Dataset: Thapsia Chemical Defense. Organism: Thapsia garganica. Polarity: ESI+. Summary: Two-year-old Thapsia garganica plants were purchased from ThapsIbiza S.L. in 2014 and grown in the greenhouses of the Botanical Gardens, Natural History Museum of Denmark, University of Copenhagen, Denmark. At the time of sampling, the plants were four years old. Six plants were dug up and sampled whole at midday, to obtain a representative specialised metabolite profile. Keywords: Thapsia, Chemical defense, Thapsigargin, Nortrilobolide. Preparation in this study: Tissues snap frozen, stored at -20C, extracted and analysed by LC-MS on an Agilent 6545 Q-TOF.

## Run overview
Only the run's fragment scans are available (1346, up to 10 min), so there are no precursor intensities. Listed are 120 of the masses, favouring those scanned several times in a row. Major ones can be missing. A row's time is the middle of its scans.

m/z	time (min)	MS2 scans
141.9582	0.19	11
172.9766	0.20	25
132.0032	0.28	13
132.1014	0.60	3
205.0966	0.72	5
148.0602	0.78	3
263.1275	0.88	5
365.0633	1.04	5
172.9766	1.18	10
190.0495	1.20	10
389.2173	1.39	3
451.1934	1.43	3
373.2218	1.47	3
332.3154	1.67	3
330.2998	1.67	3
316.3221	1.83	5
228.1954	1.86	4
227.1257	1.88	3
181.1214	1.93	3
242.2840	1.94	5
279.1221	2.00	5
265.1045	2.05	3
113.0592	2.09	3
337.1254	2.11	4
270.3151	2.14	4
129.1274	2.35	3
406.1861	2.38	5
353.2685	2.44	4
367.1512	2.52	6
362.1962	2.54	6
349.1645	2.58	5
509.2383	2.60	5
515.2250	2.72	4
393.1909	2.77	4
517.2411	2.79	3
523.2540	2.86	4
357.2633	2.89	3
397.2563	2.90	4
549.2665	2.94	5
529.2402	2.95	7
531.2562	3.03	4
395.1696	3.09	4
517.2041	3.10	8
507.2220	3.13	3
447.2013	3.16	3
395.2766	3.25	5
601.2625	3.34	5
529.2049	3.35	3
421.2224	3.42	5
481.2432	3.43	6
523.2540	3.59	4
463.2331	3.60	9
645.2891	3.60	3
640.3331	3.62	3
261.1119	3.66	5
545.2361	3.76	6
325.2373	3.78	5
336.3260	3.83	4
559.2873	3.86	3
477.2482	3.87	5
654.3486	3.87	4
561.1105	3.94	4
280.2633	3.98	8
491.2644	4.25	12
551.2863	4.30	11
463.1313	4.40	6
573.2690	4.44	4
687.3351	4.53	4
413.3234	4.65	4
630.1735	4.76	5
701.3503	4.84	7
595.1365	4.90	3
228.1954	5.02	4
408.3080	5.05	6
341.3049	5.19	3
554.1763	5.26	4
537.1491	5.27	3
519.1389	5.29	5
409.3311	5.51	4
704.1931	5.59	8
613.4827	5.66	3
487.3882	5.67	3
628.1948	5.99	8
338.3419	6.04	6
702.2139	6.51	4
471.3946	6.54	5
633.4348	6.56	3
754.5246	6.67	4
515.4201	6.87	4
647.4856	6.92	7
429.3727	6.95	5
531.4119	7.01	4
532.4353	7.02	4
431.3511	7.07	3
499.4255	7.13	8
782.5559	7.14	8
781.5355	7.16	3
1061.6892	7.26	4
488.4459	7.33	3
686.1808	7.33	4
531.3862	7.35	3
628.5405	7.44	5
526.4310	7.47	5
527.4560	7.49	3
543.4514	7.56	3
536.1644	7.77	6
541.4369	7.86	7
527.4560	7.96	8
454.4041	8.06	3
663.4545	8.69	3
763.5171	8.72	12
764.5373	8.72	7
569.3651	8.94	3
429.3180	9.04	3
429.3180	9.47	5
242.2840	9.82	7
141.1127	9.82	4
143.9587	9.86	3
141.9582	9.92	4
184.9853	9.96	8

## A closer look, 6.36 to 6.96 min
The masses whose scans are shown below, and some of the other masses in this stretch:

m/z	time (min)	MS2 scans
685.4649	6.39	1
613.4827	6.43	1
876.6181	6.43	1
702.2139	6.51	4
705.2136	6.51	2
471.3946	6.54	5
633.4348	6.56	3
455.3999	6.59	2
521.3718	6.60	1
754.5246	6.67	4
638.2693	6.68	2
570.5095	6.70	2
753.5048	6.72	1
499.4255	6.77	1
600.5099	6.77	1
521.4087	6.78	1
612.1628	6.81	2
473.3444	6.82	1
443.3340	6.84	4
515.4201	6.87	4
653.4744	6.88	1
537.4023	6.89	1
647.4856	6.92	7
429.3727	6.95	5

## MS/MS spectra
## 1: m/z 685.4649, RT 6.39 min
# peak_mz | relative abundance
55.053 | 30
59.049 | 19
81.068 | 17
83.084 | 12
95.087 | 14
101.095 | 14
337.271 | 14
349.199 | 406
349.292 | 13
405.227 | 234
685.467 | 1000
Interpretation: Best ion formula, uncertain: C39H66NaO8+.
Possible structures for C39H66O8 [M+Na]+ (probability): CCCCCC=CCC=CCCCCCCCC(=O)OCC(O)COC(=O)CC=CCC1C(O)CC(O)C1C=CC(O)CCCCC (in silico): 0.05 | CCCCCC=CCC=CCCCCCCCC(=O)OC(CO)COC(=O)CC=CCC1C(O)CC(O)C1C=CC(O)CCCCC (in silico): 0.04 | CCCCCC=CCC=CCCCCCCCC(=O)OCC(CO)OC(=O)CC=CCC1C(O)CC(O)C1C=CC(O)CCCCC (in silico): 0.03 | something else: 0.88
Peak formulas, by exact mass: 55.053 = C4H7+ | 59.049 = C3H7O+ | 685.467 = precursor

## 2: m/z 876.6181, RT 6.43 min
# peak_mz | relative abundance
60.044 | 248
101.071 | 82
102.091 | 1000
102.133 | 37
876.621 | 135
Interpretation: Fragments with one fitting formula: 101.071 C4H9N2O+, 60.044 C2H6NO+.

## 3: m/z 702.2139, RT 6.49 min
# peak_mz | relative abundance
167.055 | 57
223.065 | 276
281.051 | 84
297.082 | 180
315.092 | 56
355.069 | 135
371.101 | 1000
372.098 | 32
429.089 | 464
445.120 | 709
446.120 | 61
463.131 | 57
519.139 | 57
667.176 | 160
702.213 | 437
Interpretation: Likely siloxane background ion. A better scan would help confirm this.

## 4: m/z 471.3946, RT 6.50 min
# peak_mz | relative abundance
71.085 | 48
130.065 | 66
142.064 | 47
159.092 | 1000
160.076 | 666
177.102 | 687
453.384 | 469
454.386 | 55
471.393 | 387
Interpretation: C30H50N2O2, [M+H]+: N-arachinoyl-5-hydroxytryptamide or an isomer (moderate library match). CCCCCCCCCCCCCCCCCCCC(=O)NCCc1c[nH]c2ccc(O)cc12 Chain, branch and double-bond positions are not determined.
Peak formulas, by exact mass: 71.085 = C5H11+ | 130.065 = C9H8N+ | 142.064 = C10H8N+ | 159.092 = C10H11N2+ | 160.076 = C10H10NO+ | 177.102 = C10H13N2O+ | 453.384 = C30H49N2O+ (loss of H2O) | 471.393 = precursor

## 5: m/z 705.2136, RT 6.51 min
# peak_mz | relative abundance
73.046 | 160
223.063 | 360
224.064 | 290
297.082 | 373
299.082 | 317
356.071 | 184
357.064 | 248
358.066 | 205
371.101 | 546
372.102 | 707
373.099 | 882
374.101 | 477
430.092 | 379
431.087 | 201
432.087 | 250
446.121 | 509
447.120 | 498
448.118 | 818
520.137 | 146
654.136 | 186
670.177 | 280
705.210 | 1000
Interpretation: Likely siloxane background ion. A better scan would help confirm this.

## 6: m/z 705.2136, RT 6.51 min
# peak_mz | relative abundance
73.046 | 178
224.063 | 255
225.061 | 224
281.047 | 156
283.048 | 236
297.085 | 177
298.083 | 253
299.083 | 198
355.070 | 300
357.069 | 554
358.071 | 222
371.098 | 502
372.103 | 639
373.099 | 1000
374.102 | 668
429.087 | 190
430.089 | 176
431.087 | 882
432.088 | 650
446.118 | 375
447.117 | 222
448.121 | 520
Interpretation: Likely siloxane background ion. A better scan would help confirm this.

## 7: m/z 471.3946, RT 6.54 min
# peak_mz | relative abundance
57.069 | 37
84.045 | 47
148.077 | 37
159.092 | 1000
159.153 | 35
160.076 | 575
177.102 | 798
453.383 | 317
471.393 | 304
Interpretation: Formula C30H50N2O2, ion [M+H]+. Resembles N-arachinoyl-5-hydroxytryptamide (CCCCCCCCCCCCCCCCCCCC(=O)NCCc1c[nH]c2ccc(O)cc12) but not peak for peak; possibly an isomer. The spectrum does not place double bonds or branches.
Peak formulas, by exact mass: 57.069 = C4H9+ | 84.045 = C4H6NO+ | 159.092 = C10H11N2+ | 160.076 = C10H10NO+ | 177.102 = C10H13N2O+ | 453.383 = C30H49N2O+ (loss of H2O) | 471.393 = precursor

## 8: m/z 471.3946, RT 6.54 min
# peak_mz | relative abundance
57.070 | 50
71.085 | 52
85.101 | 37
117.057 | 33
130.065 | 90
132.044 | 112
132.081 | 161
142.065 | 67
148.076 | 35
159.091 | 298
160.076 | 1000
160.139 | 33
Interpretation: The ion is C30H51N2O2+.
Peak formulas, by exact mass: 57.070 = C4H9+ | 71.085 = C5H11+ | 130.065 = C9H8N+ | 132.044 = C8H6NO+ | 132.081 = C9H10N+ | 142.065 = C10H8N+ | 159.091 = C10H11N2+ | 160.076 = C10H10NO+

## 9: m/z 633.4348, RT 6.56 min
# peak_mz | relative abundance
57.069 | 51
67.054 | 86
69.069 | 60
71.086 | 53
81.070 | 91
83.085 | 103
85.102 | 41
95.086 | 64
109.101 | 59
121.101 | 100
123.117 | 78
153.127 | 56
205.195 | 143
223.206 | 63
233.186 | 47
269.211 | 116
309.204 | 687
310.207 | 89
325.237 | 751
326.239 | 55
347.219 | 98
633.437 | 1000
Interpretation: Fragments with one fitting formula: 123.117 C9H15+, 121.101 C9H13+, 109.101 C8H13+, 95.086 C7H11+, 85.102 C6H13+, 83.085 C6H11+, 81.070 C6H9+, 71.086 C5H11+, 69.069 C5H9+, 67.054 C5H7+.

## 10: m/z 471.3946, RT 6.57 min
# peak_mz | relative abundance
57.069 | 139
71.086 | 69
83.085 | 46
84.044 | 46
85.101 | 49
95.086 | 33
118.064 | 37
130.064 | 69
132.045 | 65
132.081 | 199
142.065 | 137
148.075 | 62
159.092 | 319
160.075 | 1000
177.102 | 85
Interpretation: Formula C30H50N2O2, ion [M+H]+. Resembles N-arachinoyl-5-hydroxytryptamide (CCCCCCCCCCCCCCCCCCCC(=O)NCCc1c[nH]c2ccc(O)cc12) but not peak for peak; possibly an isomer. Chain, branch and double-bond positions are not determined.
Peak formulas, by exact mass: 57.069 = C4H9+ | 71.086 = C5H11+ | 84.044 = C4H6NO+ | 85.101 = C6H13+ | 95.086 = C7H11+ | 130.064 = C9H8N+ | 132.045 = C8H6NO+ | 132.081 = C9H10N+ | 142.065 = C10H8N+ | 148.075 = C9H10NO+ | 159.092 = C10H11N2+ | 160.075 = C10H10NO+ | 177.102 = C10H13N2O+

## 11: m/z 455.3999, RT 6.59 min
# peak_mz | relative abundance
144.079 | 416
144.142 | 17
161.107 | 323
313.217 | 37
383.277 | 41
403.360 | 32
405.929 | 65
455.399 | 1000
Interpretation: The ion is C30H51N2O+. A better scan would help confirm this.

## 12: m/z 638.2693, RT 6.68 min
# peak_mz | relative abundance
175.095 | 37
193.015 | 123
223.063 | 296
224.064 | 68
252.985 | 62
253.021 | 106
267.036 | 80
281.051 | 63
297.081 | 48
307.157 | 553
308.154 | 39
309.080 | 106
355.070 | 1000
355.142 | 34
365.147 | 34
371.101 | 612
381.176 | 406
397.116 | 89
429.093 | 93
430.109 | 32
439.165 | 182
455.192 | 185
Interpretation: Likely siloxane background ion.

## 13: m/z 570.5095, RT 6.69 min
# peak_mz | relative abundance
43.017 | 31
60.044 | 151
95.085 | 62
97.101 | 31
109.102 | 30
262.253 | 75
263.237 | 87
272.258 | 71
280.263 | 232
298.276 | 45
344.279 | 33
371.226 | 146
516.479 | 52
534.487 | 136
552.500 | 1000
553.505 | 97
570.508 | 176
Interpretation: A weak lead: Cer 34:1;O4, C34H67NO5, [M+H]+.
Peak formulas, by exact mass: 60.044 = C2H6NO+ | 95.085 = C7H11+ | 262.253 = C18H32N+ | 263.237 = C18H31O+ | 272.258 = C16H34NO2+ | 280.263 = C18H34NO+ | 516.479 = C34H62NO2+ (loss of 3 H2O) | 534.487 = C34H64NO3+ (loss of 2 H2O) | 552.500 = C34H66NO4+ (loss of H2O) | 570.508 = precursor

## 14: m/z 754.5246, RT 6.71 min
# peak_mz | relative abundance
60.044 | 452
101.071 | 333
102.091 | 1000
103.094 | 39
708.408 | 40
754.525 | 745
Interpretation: Fragments with one fitting formula: 101.071 C4H9N2O+, 60.044 C2H6NO+.

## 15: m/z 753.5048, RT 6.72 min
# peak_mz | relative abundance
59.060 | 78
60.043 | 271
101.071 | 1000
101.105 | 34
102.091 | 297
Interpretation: Fragments with one fitting formula: 101.071 C4H9N2O+, 60.043 C2H6NO+, 59.060 C2H7N2+.

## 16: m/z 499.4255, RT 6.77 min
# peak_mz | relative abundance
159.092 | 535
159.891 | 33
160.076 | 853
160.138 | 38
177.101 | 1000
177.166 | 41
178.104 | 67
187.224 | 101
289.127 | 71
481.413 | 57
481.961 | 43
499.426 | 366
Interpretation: Likely N-behenoyl-5-hydroxytryptamide, CCCCCCCCCCCCCCCCCCCCCC(=O)NCCc1c[nH]c2ccc(O)cc12 or a close isomer (C32H54N2O2, [M+H]+). Likely class: Indoles and derivatives.
Peak formulas, by exact mass: 159.092 = C10H11N2+ | 160.076 = C10H10NO+ | 177.101 = C10H13N2O+ | 481.413 = C32H53N2O+ (loss of H2O) | 499.426 = precursor

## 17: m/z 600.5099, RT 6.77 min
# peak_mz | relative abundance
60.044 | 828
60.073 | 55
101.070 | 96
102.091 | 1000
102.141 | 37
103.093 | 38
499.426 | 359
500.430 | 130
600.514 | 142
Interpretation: Fragments with one fitting formula: 101.070 C4H9N2O+, 60.044 C2H6NO+. Candidate ion formulas, none certain: C37H66N3O3+ 0.15.

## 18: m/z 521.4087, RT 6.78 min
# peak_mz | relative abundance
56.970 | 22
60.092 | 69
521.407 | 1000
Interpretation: Comes out with scan 16, and together they fit one molecule, C32H54N2O2, as [M+H]+ there and [M+Na]+ here. That would make the ion C32H54N2NaO2+.

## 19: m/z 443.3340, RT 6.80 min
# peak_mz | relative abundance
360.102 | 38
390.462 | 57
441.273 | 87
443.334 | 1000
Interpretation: Best ion formula, uncertain: C23H48NaO6+. A better scan would help confirm this.

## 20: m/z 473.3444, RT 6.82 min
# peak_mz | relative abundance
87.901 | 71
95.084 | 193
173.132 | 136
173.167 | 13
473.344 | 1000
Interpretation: C24H50NaO7+; most likely C24H50O7 as [M+Na]+. No structure assigned. A better scan would help confirm this.
Possible structures for C24H50O7 [M+Na]+ (probability): Hexaethylene glycol monododecyl ether, CCCCCCCCCCCCOCCOCCOCCOCCOCCOCCO: 0.35 | something else: 0.65
Peak formulas, by exact mass: 173.132 = C13H17+ | 473.344 = precursor

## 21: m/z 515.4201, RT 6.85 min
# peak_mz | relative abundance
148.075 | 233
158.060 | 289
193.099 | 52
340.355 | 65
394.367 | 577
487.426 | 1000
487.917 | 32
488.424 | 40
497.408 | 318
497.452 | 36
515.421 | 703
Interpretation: C32H55N2O3+; most likely C32H54N2O3 as [M+H]+. No structure assigned.
Possible structures for C32H54N2O3 [M+H]+ (probability): CCCCCCCCCCCCCCCCCCCCCC(=O)NCCc1c[nH]c2ccc(O)c(O)c12 (in silico): 0.15 | CCCCCCCCCCCCCCCCCCCCCC(=O)NCCc1c[nH]c2cc(O)c(O)cc12 (in silico): 0.05 | something else: 0.80
Peak formulas, by exact mass: 148.075 = C9H10NO+ | 158.060 = C10H8NO+ | 340.355 = C22H46NO+ (loss of C10H9NO2) | 394.367 = C25H48NO2+ (loss of C7H7NO) | 487.426 = C31H55N2O2+ (loss of CO) | 497.408 = C32H53N2O2+ (loss of H2O) | 515.421 = precursor

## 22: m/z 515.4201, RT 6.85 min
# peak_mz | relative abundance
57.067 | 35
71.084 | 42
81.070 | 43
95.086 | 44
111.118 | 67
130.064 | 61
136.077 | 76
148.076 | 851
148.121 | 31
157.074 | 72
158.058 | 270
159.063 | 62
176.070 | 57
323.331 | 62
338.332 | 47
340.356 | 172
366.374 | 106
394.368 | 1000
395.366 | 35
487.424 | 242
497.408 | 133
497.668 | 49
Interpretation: C32H55N2O3+; most likely C32H54N2O3 as [M+H]+. No structure assigned.
Peak formulas, by exact mass: 71.084 = C5H11+ | 81.070 = C6H9+ | 95.086 = C7H11+ | 111.118 = C8H15+ | 130.064 = C9H8N+ | 136.077 = C8H10NO+ | 148.076 = C9H10NO+ | 176.070 = C10H10NO2+ | 323.331 = C22H43O+ (loss of C10H12N2O2) | 340.356 = C22H46NO+ (loss of C10H9NO2) | 366.374 = C24H48NO+ (loss of C8H7NO2) | 394.368 = C25H48NO2+ (loss of C7H7NO) | 487.424 = C31H55N2O2+ (loss of CO) | 497.408 = C32H53N2O2+ (loss of H2O)

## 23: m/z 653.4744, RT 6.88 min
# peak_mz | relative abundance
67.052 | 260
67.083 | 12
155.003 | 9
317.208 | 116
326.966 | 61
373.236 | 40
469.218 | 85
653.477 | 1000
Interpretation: Best ion formula, uncertain: C39H66NaO6+.
Peak formulas, by exact mass: 317.208 = C18H30NaO3+ | 653.477 = precursor

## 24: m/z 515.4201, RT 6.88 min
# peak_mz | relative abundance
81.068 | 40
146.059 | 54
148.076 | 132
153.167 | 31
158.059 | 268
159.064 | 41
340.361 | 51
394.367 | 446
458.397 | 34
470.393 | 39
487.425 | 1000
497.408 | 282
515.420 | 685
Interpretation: C32H55N2O3+; most likely C32H54N2O3 as [M+H]+. No structure assigned.
Possible structures for C32H54N2O3 [M+H]+ (probability): CCCCCCCCCCCCCCCCCCCCCC(=O)NCCc1c[nH]c2ccc(O)c(O)c12 (in silico): 0.15 | CCCCCCCCCCCCCCCCCCCCCC(=O)NCCc1c[nH]c2cc(O)c(O)cc12 (in silico): 0.05 | something else: 0.80
Peak formulas, by exact mass: 146.059 = C9H8NO+ | 148.076 = C9H10NO+ | 158.059 = C10H8NO+ | 394.367 = C25H48NO2+ (loss of C7H7NO) | 487.425 = C31H55N2O2+ (loss of CO) | 497.408 = C32H53N2O2+ (loss of H2O) | 515.420 = precursor

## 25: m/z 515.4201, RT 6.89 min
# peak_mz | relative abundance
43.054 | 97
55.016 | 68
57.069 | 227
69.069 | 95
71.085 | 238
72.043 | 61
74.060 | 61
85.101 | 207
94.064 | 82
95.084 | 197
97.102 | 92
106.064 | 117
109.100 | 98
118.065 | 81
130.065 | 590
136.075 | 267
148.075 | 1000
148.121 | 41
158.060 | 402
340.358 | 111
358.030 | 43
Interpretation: C32H55N2O3+; most likely C32H54N2O3 as [M+H]+. No structure assigned.
Peak formulas, by exact mass: 43.054 = C3H7+ | 57.069 = C4H9+ | 71.085 = C5H11+ | 72.043 = C3H6NO+ | 74.060 = C3H8NO+ | 85.101 = C6H13+ | 94.064 = C6H8N+ | 95.084 = C7H11+ | 97.102 = C7H13+ | 106.064 = C7H8N+ | 109.100 = C8H13+ | 118.065 = C8H8N+ | 130.065 = C9H8N+ | 136.075 = C8H10NO+ | 148.075 = C9H10NO+ | 158.060 = C10H8NO+ | 340.358 = C22H46NO+ (loss of C10H9NO2)

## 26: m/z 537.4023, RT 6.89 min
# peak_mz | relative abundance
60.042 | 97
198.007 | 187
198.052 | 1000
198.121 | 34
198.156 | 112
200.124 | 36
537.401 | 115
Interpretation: Comes out with scan 21, and together they fit one molecule, C32H54N2O3, as [M+H]+ there and [M+Na]+ here. Without that clue: Best ion formula, uncertain: C27H58N2O6P+. A better scan would help confirm this.
Peak formulas, by exact mass: 198.052 = C5H13NO5P+ | 537.401 = precursor

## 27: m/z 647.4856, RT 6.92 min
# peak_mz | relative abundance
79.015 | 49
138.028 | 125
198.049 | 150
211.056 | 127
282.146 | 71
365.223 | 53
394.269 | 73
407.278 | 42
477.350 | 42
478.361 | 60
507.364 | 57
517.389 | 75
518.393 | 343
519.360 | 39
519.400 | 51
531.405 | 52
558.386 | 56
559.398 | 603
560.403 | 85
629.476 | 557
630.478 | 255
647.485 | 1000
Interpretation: Best ion formula, uncertain: C37H68NaO7+. Another ion of the same compound would help confirm this.
Peak formulas, by exact mass: 79.015 = C3H4NaO+ | 282.146 = C15H22O5+• | 507.364 = C28H52NaO6+ (loss of C9H16O) | 517.389 = C30H54NaO5+ (loss of C7H14O2) | 519.400 = C30H56NaO5+ (loss of C7H12O2) | 559.398 = C32H56NaO6+ (loss of C5H12O) | 629.476 = C37H66NaO6+ (loss of H2O) | 647.485 = precursor

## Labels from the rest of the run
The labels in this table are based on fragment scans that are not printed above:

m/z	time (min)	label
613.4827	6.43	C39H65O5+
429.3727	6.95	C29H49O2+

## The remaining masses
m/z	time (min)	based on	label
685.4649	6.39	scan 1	tentatively C39H66NaO8+
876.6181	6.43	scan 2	no label
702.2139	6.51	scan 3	probably a siloxane background ion
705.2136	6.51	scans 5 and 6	probably a siloxane background ion
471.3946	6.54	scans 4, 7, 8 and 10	tentatively N-arachinoyl-5-hydroxytryptamide or an isomer, C30H50N2O2 [M+H]+
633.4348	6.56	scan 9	no label
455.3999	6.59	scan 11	probably C30H51N2O+
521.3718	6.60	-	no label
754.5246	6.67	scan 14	no label
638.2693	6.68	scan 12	probably a siloxane background ion
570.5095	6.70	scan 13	tentatively Cer 34:1;O4, C34H67NO5 [M+H]+
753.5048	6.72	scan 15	no label
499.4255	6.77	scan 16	likely N-behenoyl-5-hydroxytryptamide or an isomer, C32H54N2O2 [M+H]+
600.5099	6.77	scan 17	no label
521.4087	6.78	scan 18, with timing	probably [M+Na]+ of the molecule that gives 499.4255 (likely N-behenoyl-5-hydroxytryptamide or an isomer)
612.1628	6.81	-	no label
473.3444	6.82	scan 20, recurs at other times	probably C24H50O7 [M+Na]+ (perhaps background, or a peak's tail)
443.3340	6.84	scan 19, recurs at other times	tentatively C23H48NaO6+ (perhaps background, or a peak's tail)
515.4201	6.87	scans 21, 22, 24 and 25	probably C32H54N2O3 [M+H]+
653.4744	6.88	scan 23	tentatively C39H66NaO6+
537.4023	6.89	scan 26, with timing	tentatively C27H58N2O6P+, though it may just be [M+Na]+ of the molecule that gives 515.4201 (C32H54N2O3)
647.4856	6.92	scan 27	tentatively C37H68NaO7+

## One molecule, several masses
- At 6.77 min, 2 masses probably come from one molecule, likely N-behenoyl-5-hydroxytryptamide or an isomer (C32H54N2O2): 499.4255 [M+H]+ and 521.4087 [M+Na]+.